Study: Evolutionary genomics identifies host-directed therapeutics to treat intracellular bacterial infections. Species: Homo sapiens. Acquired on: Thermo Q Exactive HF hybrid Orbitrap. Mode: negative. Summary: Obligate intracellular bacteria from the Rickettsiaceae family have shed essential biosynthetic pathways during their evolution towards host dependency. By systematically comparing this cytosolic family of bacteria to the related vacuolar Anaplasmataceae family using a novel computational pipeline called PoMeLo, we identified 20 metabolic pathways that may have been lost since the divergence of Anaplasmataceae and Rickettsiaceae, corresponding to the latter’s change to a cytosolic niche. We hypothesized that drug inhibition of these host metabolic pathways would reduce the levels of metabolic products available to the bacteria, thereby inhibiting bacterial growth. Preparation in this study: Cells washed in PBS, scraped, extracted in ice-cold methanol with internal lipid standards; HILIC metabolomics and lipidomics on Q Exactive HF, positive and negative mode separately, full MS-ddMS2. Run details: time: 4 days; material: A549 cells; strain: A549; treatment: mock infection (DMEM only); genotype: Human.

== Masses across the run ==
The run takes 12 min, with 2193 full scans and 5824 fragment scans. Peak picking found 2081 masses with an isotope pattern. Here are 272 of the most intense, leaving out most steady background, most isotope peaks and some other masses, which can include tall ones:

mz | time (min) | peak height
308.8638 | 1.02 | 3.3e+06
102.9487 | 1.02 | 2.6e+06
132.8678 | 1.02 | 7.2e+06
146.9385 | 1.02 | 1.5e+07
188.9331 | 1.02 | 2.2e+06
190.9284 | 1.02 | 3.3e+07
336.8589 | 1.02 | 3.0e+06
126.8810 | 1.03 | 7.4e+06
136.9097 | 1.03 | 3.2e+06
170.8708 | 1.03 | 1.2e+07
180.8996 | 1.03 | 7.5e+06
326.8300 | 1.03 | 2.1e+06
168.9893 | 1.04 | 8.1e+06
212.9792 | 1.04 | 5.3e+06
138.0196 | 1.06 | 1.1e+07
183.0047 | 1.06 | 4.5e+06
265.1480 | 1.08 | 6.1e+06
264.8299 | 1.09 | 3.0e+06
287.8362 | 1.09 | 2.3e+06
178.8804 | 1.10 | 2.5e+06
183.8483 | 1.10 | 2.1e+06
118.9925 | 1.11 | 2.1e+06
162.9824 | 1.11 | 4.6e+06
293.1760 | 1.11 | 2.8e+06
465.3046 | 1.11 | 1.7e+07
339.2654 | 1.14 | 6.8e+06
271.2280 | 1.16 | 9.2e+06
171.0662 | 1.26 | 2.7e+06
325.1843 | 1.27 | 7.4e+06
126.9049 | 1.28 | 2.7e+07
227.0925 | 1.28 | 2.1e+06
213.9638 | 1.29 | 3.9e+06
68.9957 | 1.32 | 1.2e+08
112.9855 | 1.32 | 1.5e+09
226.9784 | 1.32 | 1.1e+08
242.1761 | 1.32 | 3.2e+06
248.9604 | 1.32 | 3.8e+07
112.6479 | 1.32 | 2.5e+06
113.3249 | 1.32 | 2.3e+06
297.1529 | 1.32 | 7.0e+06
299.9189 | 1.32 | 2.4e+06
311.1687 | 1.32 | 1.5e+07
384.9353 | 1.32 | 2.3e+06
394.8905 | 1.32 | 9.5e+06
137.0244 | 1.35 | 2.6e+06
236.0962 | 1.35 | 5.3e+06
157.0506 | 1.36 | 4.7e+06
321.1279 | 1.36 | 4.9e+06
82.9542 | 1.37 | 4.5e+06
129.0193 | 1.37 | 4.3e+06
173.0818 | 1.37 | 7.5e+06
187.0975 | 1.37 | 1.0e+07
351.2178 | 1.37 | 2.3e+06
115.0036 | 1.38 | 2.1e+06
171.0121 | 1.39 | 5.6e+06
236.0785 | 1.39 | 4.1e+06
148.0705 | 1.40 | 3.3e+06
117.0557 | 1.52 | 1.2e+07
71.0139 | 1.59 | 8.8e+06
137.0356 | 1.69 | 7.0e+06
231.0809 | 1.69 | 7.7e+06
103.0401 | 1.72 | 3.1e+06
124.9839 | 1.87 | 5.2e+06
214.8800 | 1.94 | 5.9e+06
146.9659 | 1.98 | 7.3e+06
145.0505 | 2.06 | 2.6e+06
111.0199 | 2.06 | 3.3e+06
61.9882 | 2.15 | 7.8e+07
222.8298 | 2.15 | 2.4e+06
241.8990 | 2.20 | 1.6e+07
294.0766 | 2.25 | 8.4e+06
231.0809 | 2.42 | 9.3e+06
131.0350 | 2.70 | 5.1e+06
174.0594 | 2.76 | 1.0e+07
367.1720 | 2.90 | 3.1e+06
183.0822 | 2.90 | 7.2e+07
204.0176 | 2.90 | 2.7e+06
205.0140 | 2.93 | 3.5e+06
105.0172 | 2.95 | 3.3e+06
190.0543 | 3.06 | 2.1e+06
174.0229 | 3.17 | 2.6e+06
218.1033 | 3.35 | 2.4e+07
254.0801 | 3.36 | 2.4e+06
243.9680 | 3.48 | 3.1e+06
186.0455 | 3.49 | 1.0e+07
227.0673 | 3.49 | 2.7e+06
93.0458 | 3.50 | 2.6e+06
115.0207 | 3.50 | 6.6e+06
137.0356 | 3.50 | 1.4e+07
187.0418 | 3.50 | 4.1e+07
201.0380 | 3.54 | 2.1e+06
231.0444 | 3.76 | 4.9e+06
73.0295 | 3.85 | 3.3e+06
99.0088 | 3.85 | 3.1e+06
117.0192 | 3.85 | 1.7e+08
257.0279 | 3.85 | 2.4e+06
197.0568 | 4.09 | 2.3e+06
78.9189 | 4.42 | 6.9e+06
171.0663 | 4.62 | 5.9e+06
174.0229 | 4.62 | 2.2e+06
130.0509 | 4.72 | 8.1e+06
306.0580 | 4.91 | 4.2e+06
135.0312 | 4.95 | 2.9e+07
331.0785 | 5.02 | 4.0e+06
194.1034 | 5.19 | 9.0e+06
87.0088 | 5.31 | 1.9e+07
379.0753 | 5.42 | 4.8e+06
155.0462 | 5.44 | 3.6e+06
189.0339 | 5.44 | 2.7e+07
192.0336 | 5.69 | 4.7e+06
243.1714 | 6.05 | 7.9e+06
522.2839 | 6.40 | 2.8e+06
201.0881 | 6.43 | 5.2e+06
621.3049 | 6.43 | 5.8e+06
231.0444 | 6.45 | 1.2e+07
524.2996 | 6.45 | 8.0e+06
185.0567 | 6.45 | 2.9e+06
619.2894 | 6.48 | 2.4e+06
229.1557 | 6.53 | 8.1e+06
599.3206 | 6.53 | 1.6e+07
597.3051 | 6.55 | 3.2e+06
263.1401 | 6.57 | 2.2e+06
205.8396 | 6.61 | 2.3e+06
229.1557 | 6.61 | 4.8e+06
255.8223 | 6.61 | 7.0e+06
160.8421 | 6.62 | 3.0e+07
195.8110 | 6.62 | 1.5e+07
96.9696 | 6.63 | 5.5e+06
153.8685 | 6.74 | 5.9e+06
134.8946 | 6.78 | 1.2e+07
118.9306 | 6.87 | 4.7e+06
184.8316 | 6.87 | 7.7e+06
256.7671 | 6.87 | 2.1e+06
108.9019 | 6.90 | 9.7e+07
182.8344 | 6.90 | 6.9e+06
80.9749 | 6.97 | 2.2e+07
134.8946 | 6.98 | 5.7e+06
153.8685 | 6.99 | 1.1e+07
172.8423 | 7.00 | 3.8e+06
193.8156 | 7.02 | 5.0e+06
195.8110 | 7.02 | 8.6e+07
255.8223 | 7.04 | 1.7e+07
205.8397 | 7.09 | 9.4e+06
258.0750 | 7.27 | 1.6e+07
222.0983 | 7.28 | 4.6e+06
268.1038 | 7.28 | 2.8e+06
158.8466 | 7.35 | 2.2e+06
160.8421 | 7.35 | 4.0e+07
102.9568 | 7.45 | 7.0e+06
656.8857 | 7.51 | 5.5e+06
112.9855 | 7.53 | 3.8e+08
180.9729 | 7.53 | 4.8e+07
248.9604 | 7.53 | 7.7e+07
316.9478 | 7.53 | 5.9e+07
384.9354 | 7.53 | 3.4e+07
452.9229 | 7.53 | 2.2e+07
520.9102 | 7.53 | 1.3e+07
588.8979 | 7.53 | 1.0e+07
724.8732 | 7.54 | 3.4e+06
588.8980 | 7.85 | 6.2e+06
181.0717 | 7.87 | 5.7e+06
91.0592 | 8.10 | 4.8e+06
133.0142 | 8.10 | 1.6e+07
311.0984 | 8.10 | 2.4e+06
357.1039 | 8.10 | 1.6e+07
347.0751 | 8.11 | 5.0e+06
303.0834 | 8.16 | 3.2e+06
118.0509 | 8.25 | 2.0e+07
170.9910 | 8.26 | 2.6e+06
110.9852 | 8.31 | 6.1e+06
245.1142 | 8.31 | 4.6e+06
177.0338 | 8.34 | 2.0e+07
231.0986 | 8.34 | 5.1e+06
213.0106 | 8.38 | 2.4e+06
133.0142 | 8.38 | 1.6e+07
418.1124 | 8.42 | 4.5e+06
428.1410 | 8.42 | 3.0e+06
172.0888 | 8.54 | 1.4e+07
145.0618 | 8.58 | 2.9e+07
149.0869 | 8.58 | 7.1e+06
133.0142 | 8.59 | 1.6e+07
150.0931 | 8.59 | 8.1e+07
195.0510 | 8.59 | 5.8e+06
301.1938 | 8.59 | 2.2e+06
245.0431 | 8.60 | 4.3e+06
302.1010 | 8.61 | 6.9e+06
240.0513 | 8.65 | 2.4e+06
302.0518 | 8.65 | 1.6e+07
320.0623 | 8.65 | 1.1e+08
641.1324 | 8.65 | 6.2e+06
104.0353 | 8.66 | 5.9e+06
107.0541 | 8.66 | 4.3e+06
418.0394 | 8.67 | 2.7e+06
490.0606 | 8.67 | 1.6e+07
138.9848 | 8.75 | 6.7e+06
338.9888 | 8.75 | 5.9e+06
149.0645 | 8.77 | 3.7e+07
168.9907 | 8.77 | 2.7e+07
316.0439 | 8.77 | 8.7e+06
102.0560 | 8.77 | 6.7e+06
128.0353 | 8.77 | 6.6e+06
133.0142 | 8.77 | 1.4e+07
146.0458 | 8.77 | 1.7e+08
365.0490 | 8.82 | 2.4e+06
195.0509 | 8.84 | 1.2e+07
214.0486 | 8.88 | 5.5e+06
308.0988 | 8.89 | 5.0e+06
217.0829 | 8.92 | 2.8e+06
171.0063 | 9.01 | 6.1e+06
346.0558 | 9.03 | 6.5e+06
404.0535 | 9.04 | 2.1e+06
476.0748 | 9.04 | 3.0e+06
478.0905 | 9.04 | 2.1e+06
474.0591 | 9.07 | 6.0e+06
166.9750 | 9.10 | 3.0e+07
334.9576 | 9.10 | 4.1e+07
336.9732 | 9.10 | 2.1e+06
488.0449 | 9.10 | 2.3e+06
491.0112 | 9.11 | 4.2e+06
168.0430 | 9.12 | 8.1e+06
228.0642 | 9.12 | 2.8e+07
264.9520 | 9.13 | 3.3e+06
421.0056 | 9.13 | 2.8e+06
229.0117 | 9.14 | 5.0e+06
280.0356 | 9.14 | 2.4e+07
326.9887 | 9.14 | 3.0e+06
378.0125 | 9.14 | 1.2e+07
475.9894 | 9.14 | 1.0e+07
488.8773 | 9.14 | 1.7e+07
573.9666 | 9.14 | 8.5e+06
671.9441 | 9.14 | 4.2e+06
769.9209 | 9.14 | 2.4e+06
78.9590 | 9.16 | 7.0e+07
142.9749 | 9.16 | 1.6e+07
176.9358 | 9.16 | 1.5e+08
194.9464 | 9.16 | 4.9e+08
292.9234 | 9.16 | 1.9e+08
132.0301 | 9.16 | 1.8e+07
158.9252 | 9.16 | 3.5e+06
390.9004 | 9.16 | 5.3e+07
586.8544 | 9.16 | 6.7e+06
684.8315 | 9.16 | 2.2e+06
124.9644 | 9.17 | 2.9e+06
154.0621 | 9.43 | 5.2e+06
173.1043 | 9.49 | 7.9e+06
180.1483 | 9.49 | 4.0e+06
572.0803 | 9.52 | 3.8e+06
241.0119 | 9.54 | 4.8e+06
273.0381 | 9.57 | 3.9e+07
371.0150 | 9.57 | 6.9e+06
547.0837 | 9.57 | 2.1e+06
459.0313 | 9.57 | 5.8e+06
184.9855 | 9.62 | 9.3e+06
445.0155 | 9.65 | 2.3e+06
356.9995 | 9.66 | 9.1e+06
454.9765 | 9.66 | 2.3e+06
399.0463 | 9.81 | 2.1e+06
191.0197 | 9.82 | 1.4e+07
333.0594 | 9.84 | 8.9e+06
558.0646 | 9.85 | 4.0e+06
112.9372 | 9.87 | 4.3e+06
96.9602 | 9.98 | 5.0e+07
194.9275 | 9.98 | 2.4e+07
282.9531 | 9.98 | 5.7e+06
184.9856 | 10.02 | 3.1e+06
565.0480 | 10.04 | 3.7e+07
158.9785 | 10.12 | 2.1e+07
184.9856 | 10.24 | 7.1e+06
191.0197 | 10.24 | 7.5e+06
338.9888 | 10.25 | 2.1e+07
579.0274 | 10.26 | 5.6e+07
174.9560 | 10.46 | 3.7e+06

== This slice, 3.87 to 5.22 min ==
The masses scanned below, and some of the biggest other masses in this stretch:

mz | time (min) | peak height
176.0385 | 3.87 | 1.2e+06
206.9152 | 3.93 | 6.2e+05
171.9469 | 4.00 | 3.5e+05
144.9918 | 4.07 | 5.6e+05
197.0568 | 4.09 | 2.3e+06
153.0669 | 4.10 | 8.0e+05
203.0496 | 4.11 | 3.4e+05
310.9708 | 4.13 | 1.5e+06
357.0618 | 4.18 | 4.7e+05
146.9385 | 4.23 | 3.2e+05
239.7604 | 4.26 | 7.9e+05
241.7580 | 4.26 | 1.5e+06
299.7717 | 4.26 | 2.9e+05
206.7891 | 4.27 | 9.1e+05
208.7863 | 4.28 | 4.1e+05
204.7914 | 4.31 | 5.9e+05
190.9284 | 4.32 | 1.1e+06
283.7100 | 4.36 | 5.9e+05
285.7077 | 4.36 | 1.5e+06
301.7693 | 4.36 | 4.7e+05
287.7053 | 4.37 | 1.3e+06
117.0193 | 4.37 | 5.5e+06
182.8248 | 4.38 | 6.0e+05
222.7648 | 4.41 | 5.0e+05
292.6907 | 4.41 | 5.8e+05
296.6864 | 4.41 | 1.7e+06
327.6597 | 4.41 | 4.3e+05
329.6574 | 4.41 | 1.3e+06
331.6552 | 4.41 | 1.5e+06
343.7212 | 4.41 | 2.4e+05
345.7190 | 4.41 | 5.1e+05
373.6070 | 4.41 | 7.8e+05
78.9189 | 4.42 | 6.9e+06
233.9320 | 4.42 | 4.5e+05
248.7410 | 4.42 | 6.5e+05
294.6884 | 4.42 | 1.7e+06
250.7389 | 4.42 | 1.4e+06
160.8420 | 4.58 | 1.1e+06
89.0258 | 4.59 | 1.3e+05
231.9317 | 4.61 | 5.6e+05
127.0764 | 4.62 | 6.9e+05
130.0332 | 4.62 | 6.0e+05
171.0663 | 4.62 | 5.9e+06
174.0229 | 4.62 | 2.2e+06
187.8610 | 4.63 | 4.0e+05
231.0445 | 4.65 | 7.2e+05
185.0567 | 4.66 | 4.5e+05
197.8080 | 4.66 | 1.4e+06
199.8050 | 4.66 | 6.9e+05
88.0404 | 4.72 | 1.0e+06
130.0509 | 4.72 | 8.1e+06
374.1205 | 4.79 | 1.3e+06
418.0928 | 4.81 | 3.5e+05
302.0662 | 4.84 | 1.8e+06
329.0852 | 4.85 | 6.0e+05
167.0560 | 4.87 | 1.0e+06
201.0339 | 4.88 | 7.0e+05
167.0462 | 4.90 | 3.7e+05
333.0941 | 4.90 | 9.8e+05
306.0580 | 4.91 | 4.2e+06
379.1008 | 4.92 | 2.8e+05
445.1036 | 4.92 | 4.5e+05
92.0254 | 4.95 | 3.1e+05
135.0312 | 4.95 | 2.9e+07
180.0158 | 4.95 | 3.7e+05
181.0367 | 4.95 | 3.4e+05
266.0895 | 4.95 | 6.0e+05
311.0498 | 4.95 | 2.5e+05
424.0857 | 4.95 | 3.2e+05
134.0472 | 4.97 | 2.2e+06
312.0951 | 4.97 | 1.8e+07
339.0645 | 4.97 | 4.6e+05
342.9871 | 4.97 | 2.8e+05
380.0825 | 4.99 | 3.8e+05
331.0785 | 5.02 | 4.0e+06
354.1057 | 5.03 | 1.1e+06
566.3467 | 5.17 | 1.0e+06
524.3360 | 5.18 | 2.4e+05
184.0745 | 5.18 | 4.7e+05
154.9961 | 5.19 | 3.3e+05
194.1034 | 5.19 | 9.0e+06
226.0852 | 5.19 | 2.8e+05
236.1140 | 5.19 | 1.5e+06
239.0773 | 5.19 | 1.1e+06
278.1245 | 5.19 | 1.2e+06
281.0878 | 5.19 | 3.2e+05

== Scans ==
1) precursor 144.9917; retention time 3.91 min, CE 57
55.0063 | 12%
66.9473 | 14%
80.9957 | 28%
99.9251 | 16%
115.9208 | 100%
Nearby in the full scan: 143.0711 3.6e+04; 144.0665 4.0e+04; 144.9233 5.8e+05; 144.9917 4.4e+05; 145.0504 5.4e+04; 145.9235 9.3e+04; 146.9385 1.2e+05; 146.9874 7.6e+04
Best ion formula, uncertain: C3HF4O2-. A better scan would help confirm this. Some main peaks are unassigned, so the spectrum may be mixed. The spectrum may be mixed.

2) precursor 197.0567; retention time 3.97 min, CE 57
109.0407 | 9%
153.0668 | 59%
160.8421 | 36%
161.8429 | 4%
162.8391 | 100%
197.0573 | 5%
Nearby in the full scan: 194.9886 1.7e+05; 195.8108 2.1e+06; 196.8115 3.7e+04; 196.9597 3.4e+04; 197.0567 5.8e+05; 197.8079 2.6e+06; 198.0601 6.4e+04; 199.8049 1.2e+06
Best ion formula, uncertain: C8H9N2O4-. Some main peaks are unassigned, so the spectrum may be mixed.

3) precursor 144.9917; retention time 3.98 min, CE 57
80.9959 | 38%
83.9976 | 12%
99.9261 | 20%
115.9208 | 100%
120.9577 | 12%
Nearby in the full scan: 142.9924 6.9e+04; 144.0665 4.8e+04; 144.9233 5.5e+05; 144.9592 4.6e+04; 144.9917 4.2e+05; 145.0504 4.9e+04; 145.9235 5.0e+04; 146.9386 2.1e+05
Best ion formula, uncertain: C3HF4O2-. A better scan would help confirm this. Some main peaks are unassigned, so the spectrum may be mixed. The spectrum may be mixed.

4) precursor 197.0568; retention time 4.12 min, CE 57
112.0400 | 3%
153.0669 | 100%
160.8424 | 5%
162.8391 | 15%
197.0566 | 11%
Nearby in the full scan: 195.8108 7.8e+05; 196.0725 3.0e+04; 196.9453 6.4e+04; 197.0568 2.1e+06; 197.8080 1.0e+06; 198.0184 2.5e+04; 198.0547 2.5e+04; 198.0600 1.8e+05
Best ion formula, uncertain: C8H9N2O4-. (p = 0.75).
Fragment ions: 197.0566 = C8H9N2O4- precursor; 153.0669 = C7H9N2O2- (CO2 lost)

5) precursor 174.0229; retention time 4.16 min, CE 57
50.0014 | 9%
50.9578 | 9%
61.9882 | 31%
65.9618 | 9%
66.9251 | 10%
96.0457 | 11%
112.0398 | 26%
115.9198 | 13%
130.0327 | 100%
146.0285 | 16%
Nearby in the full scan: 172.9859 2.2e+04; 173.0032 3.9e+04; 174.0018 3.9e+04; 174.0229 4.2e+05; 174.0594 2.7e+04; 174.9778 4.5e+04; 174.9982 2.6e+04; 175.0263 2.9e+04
The ion is C6H8NO3S-. (p = 0.98).
Fragment ions: 146.0285 = C5H8NO2S- (CO lost); 130.0327 = C5H8NOS- (CO2 lost); 112.0398 = C5H6NO2- (CH2OS lost); 96.0457 = C5H6NO- (CH2O2S lost)

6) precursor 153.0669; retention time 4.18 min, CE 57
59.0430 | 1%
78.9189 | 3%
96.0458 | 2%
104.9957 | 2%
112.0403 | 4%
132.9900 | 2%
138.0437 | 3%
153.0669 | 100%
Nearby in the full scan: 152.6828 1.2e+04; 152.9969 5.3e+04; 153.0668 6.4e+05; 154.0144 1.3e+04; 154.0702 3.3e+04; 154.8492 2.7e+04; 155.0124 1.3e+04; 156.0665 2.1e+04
This mass peaks at the same time as that of scan 2, whose fragments include this mass, so it may be a piece broken off in the ion source. Going by this scan only: C7H9N2O2-; most likely C7H10N2O2 as [M-H]-. No structure assigned. (p = 0.97).
Fragment ions: 153.0669 = C7H9N2O2- precursor; 138.0437 = C6H6N2O2-•; 112.0403 = C5H6NO2- (C2H3N lost); 96.0458 = C5H6NO- (C2H3NO lost)

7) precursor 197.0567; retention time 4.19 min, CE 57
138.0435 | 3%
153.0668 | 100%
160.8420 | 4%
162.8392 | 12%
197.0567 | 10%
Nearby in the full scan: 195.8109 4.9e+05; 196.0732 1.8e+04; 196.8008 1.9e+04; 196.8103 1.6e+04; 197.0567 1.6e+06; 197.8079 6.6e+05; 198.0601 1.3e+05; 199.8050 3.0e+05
Best ion formula, uncertain: C8H9N2O4-. (p = 0.75).
Fragment ions: 197.0567 = C8H9N2O4- precursor; 153.0668 = C7H9N2O2- (CO2 lost)

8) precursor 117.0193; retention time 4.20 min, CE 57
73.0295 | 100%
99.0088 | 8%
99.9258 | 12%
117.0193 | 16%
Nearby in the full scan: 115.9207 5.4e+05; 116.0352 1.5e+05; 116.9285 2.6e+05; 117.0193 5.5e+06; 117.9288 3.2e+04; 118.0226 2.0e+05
The ion is C4H5O4-. (p = 1.00).
Fragment ions: 117.0193 = C4H5O4- precursor; 99.0088 = C4H3O3- (H2O lost); 73.0295 = C3H5O2- (CO2 lost)

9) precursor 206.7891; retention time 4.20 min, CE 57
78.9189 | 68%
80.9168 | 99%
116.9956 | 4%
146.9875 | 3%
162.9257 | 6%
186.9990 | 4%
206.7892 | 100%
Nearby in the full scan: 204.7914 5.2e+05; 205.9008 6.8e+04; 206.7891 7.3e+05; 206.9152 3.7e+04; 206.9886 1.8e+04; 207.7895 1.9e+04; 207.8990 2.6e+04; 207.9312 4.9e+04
Reads as inorganic or metal-containing ion. (p = 0.80)

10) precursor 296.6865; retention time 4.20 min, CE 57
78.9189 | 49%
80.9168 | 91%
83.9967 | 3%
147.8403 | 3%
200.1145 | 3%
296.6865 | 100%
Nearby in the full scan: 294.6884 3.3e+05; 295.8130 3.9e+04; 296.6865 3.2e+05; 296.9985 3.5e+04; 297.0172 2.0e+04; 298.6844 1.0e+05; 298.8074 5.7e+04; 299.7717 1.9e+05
Reads as inorganic or metal-containing ion. (p = 0.65)

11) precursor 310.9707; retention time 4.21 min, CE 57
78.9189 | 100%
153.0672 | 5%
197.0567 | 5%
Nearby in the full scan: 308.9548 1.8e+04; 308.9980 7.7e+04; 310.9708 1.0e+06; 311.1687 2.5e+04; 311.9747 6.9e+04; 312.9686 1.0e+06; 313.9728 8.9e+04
Reads as inorganic or metal-containing ion. (p = 0.80)

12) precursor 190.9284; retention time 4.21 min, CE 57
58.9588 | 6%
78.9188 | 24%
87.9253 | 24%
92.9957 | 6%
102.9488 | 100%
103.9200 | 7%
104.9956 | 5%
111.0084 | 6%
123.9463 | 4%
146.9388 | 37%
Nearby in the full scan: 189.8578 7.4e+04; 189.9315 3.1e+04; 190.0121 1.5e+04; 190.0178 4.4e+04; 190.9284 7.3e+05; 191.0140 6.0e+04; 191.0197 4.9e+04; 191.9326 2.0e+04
Reads as inorganic or metal-containing ion. (p = 0.80)

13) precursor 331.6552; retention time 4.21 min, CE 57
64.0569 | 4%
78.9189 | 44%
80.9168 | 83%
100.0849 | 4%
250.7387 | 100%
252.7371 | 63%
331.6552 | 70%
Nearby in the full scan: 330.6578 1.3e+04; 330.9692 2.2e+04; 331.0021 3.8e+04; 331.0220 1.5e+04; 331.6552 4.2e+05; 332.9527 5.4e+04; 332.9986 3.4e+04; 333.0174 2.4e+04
Reads as inorganic or metal-containing ion. (p = 0.80)

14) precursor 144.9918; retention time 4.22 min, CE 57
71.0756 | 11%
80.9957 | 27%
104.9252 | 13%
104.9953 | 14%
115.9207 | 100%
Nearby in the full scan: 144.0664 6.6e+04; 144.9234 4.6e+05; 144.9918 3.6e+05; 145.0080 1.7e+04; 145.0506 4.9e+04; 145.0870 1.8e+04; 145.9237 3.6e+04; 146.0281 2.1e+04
Best ion formula, uncertain: C3HF4O2-. A better scan would help confirm this. Some main peaks are unassigned, so the spectrum may be mixed. The spectrum may be mixed.

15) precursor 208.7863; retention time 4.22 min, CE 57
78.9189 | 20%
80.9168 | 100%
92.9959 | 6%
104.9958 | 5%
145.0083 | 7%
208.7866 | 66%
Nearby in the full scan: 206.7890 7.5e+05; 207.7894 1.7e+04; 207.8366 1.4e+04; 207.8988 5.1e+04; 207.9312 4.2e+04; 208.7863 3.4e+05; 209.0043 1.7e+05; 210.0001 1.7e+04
Reads as inorganic or metal-containing ion. (p = 0.80)

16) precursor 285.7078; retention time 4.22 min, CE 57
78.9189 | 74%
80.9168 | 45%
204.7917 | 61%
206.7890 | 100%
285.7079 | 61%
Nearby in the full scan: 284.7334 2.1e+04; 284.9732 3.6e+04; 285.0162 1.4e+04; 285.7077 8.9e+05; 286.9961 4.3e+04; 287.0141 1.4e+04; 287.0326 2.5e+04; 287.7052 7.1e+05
Reads as inorganic or metal-containing ion. (p = 0.80)

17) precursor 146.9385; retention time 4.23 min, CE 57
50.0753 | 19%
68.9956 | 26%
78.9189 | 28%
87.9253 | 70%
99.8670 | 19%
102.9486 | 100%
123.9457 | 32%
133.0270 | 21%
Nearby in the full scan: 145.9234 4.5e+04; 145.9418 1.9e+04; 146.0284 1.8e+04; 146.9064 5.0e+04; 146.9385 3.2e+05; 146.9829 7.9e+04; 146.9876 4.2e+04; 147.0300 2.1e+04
Reads as inorganic or metal-containing ion. (p = 0.80)

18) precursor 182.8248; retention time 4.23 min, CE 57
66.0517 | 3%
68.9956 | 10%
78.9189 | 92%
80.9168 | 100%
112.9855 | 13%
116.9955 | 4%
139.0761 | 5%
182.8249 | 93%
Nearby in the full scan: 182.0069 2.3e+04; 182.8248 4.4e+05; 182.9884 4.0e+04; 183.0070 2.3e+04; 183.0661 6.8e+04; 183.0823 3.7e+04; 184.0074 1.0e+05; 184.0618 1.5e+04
Reads as inorganic or metal-containing ion. (p = 0.80)

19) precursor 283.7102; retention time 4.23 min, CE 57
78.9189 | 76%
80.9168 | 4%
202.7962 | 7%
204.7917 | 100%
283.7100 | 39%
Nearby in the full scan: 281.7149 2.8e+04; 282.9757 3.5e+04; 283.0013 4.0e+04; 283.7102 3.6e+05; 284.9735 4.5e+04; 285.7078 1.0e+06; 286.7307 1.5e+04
Reads as inorganic or metal-containing ion. (p = 0.80)

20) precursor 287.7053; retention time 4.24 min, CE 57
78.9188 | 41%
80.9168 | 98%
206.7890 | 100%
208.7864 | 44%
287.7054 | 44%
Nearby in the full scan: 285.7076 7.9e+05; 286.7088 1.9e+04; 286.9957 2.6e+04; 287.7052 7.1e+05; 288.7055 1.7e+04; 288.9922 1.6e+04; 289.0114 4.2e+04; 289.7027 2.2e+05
Reads as inorganic or metal-containing ion. (p = 0.80)

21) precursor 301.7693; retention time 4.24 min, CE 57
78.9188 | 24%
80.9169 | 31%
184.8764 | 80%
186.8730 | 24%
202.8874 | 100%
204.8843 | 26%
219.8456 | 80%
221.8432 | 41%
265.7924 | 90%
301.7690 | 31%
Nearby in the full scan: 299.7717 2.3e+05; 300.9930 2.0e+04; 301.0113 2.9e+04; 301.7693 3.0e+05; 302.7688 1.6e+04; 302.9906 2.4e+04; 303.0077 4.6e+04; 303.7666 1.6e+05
Reads as inorganic or metal-containing ion. (p = 0.80)

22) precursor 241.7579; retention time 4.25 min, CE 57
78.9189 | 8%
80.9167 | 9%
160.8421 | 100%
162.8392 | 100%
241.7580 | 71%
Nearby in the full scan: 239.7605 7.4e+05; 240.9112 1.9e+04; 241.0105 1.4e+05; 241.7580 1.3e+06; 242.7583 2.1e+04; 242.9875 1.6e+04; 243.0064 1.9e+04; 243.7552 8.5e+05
Reads as inorganic or metal-containing ion. (p = 0.80)

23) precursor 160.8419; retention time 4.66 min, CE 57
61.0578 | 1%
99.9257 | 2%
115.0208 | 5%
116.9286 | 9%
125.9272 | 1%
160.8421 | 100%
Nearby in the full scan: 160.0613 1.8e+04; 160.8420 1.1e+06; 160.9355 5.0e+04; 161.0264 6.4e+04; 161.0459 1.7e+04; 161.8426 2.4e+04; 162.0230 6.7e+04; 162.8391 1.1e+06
Reads as inorganic or metal-containing ion. A better scan would help confirm this. (p = 0.78)

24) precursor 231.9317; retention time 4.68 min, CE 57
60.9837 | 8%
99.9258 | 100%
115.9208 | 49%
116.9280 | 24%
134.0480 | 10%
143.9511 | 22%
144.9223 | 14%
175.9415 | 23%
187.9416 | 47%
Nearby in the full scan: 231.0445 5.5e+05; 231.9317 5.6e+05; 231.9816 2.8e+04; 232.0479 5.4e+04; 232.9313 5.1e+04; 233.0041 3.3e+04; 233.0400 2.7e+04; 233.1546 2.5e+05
Reads as inorganic or metal-containing ion. (p = 0.80)

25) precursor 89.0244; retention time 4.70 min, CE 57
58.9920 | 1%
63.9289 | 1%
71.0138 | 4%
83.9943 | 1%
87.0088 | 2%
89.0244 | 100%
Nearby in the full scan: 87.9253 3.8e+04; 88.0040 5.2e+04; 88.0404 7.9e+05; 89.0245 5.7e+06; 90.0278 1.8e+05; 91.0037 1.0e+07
C3H5O3-; most likely C3H6O3 as [M-H]-. No structure assigned.

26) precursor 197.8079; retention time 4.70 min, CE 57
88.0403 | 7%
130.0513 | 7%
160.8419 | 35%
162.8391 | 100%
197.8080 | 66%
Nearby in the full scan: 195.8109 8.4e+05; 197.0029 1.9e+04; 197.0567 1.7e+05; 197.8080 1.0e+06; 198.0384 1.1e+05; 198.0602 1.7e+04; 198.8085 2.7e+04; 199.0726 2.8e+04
Reads as inorganic or metal-containing ion. A better scan would help confirm this. (p = 0.78)

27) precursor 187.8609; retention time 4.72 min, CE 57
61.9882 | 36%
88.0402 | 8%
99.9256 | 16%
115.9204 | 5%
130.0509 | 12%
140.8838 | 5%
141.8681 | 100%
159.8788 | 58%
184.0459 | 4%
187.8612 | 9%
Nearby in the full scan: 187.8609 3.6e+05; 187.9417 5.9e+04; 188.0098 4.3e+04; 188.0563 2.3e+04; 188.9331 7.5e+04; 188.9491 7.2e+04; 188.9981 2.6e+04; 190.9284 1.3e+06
Reads as inorganic or metal-containing ion. (p = 0.80)

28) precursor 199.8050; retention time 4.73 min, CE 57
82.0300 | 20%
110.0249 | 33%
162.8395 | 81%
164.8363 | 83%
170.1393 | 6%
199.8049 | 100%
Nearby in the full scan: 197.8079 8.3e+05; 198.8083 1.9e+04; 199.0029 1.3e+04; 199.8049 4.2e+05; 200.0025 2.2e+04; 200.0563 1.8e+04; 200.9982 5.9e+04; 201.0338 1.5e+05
Reads as inorganic or metal-containing ion. (p = 0.80)

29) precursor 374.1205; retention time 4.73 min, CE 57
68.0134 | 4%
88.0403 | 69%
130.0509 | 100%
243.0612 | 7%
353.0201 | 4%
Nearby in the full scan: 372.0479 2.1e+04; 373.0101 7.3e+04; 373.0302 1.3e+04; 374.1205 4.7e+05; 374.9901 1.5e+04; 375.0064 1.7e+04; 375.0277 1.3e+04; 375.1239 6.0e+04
Ranked ion formulas (unconfirmed): C20H18F2NO4- 0.85. The first would be C20H19F2NO4 as [M-H]-. Assuming C20H18F2NO4-: assigned ions: 130.0509 C5H8NO3-, 88.0403 C3H6NO2-.

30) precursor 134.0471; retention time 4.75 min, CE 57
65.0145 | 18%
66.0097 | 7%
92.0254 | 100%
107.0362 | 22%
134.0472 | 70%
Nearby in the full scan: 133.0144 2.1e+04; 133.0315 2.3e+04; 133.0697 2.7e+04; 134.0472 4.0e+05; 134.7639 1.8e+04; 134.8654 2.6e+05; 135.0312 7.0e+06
The ion is C5H4N5-. A better scan would help confirm this. (p = 0.98).
Fragment ions: 134.0472 = C5H4N5- precursor; 107.0362 = C4H3N4- (HCN lost); 92.0254 = C4H2N3- (CH2N2 lost); 65.0145 = C3HN2- (C2H3N3 lost)

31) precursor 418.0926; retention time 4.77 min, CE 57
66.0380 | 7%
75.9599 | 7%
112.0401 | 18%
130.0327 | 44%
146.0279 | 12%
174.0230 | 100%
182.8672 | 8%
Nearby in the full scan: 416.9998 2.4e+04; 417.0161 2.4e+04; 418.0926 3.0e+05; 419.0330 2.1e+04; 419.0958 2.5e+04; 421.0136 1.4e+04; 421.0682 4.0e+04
Ranked ion formulas (unconfirmed): C15H20N3O9S- 0.83. The first would be C15H21N3O9S as [M-H]-. Assuming C15H20N3O9S-: assigned ions: 174.0230 C6H8NO3S-, 146.0279 C5H8NO2S-, 130.0327 C5H8NOS-, 112.0401 C5H6NO2-.

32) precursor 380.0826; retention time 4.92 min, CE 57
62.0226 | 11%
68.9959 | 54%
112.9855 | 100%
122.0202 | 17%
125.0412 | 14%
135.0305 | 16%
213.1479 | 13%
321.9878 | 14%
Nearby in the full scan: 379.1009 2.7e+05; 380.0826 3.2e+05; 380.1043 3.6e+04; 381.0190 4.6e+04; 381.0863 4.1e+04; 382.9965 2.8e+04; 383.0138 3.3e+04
Likely Adenosine, Nc1ncnc2c1ncn2C1OC(CO)C(O)C1O (C10H13N5O4, [M+CF3COO]-). Another ion of the same compound would help confirm this. (p = 0.72).
Fragment ions: 112.9855 = C2F3O2-; 68.9959 = CF3-

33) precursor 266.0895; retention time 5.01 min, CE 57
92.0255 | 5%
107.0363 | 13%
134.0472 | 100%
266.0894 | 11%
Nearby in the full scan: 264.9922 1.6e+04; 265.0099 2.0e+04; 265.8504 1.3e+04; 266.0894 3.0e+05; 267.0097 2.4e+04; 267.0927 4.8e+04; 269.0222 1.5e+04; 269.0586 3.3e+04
Elutes with scan 32, and together they fit one molecule, C10H13N5O4, as [M+CF3COO]- there and [M-H]- here. Likely Adenosine, Nc1ncnc2c1ncn2C1OC(CO)C(O)C1O (C10H13N5O4, [M-H]-). (p = 0.78).
Fragment ions: 266.0894 = C10H12N5O4- precursor; 134.0472 = C5H4N5- deprotonated adenine; 107.0363 = C4H3N4- (C6H9NO4 lost); 92.0255 = C4H2N3- (C6H10N2O4 lost)
Structure candidates for C10H13N5O4 [M-H]-, most likely first: Adenosine, Nc1ncnc2c1ncn2C1OC(CO)C(O)C1O, p=0.78; something else, p=0.22

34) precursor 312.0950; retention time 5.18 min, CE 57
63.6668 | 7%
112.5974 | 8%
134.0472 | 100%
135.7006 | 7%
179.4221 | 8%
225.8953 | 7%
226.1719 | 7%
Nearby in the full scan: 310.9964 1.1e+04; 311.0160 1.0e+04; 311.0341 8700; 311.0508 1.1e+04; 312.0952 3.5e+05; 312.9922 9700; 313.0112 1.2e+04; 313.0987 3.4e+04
This mass peaks at the same time as that of scan 32, and together they fit one molecule, C10H13N5O4, as [M+CF3COO]- there and [M+HCOO]- here. So this ion is probably C11H14N5O6-.
Fragment ions: 134.0472 = C5H4N5- (C6H10O6 lost)

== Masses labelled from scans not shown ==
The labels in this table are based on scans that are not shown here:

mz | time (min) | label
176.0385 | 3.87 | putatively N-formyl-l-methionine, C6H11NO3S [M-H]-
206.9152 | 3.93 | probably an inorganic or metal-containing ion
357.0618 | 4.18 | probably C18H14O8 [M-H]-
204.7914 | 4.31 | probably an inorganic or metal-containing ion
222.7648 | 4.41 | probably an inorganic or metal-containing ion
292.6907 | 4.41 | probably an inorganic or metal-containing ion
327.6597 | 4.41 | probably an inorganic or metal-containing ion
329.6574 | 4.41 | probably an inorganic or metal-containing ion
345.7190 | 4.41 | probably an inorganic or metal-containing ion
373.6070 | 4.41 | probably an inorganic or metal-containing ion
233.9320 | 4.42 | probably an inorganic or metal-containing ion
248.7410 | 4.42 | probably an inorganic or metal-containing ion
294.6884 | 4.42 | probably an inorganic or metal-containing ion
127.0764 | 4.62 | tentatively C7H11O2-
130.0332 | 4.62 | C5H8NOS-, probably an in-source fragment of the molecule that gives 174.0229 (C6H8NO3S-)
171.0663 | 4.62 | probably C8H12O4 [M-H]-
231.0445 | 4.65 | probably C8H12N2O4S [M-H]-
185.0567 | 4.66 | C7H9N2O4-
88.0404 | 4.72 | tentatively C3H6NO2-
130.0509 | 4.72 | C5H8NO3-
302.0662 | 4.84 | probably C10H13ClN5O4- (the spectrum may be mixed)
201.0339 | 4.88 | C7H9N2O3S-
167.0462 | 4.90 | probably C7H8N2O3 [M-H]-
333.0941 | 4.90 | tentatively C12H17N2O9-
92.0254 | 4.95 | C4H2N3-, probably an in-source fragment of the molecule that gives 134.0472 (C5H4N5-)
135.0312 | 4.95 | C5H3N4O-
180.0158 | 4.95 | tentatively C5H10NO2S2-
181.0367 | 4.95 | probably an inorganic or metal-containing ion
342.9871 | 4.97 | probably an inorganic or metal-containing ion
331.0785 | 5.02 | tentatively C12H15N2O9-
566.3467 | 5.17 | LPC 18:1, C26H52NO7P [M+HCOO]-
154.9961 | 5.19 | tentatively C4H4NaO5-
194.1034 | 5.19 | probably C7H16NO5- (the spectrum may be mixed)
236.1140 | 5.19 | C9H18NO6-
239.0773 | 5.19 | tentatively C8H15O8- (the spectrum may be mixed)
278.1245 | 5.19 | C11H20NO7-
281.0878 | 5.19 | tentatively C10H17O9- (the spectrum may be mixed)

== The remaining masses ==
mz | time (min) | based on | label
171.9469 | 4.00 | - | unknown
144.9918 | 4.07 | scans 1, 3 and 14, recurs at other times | tentatively C3HF4O2- (the spectrum may be mixed) (perhaps background, or a peak's tail)
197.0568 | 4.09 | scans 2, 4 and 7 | tentatively C8H9N2O4- (the spectrum may be mixed)
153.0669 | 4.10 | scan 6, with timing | C7H9N2O2-, probably an in-source fragment of the molecule that gives 197.0568 (tentatively C8H9N2O4-)
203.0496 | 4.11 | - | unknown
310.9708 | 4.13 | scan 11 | probably an inorganic or metal-containing ion
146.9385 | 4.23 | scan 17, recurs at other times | probably an inorganic or metal-containing ion (perhaps background, or a peak's tail)
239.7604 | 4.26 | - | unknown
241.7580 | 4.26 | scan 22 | probably an inorganic or metal-containing ion
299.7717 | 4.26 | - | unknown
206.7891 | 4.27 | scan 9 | probably an inorganic or metal-containing ion
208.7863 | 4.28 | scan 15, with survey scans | probably an isotope peak of 206.7891
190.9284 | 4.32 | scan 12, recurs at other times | probably an inorganic or metal-containing ion (perhaps background, or a peak's tail)
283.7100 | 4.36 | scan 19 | probably an inorganic or metal-containing ion
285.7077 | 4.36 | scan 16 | probably an inorganic or metal-containing ion
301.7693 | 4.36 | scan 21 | probably an inorganic or metal-containing ion
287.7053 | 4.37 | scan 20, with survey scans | probably an isotope peak of 285.7077
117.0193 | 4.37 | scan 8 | C4H5O4-
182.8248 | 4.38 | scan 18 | probably an inorganic or metal-containing ion
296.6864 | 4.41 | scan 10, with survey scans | probably an isotope peak of 294.6884
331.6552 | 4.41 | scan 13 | probably an inorganic or metal-containing ion
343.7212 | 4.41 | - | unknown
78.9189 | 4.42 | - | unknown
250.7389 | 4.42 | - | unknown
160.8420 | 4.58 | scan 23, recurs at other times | probably an inorganic or metal-containing ion (perhaps background, or a peak's tail)
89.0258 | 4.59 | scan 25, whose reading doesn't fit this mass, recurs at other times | unknown (perhaps background, or a peak's tail)
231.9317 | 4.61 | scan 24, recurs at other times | probably an inorganic or metal-containing ion (perhaps background, or a peak's tail)
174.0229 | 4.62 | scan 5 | C6H8NO3S-
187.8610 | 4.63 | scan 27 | probably an inorganic or metal-containing ion
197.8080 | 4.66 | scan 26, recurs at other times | probably an inorganic or metal-containing ion (perhaps background, or a peak's tail)
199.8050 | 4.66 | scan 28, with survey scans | probably an isotope peak of 197.8080
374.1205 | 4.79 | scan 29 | unknown
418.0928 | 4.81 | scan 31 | unknown
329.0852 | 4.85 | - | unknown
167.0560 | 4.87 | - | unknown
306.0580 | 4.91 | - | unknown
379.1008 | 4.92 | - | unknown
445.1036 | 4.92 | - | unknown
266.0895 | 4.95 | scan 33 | likely Adenosine, C10H13N5O4 [M-H]-
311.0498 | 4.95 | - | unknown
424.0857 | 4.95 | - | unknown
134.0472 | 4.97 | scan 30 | probably C5H4N5-
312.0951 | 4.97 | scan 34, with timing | probably [M+HCOO]- of the molecule that gives 266.0895 (likely Adenosine)
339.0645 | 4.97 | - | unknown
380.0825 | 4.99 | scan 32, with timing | probably [M+CF3COO]- of the molecule that gives 266.0895 (likely Adenosine)
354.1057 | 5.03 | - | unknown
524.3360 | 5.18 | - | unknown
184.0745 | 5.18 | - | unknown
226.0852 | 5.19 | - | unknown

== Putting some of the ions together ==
- At 4.95 min, 3 masses probably come from one molecule, likely Adenosine (C10H13N5O4): 266.0895 [M-H]-, 312.0951 [M+HCOO]- and 380.0825 [M+CF3COO]-.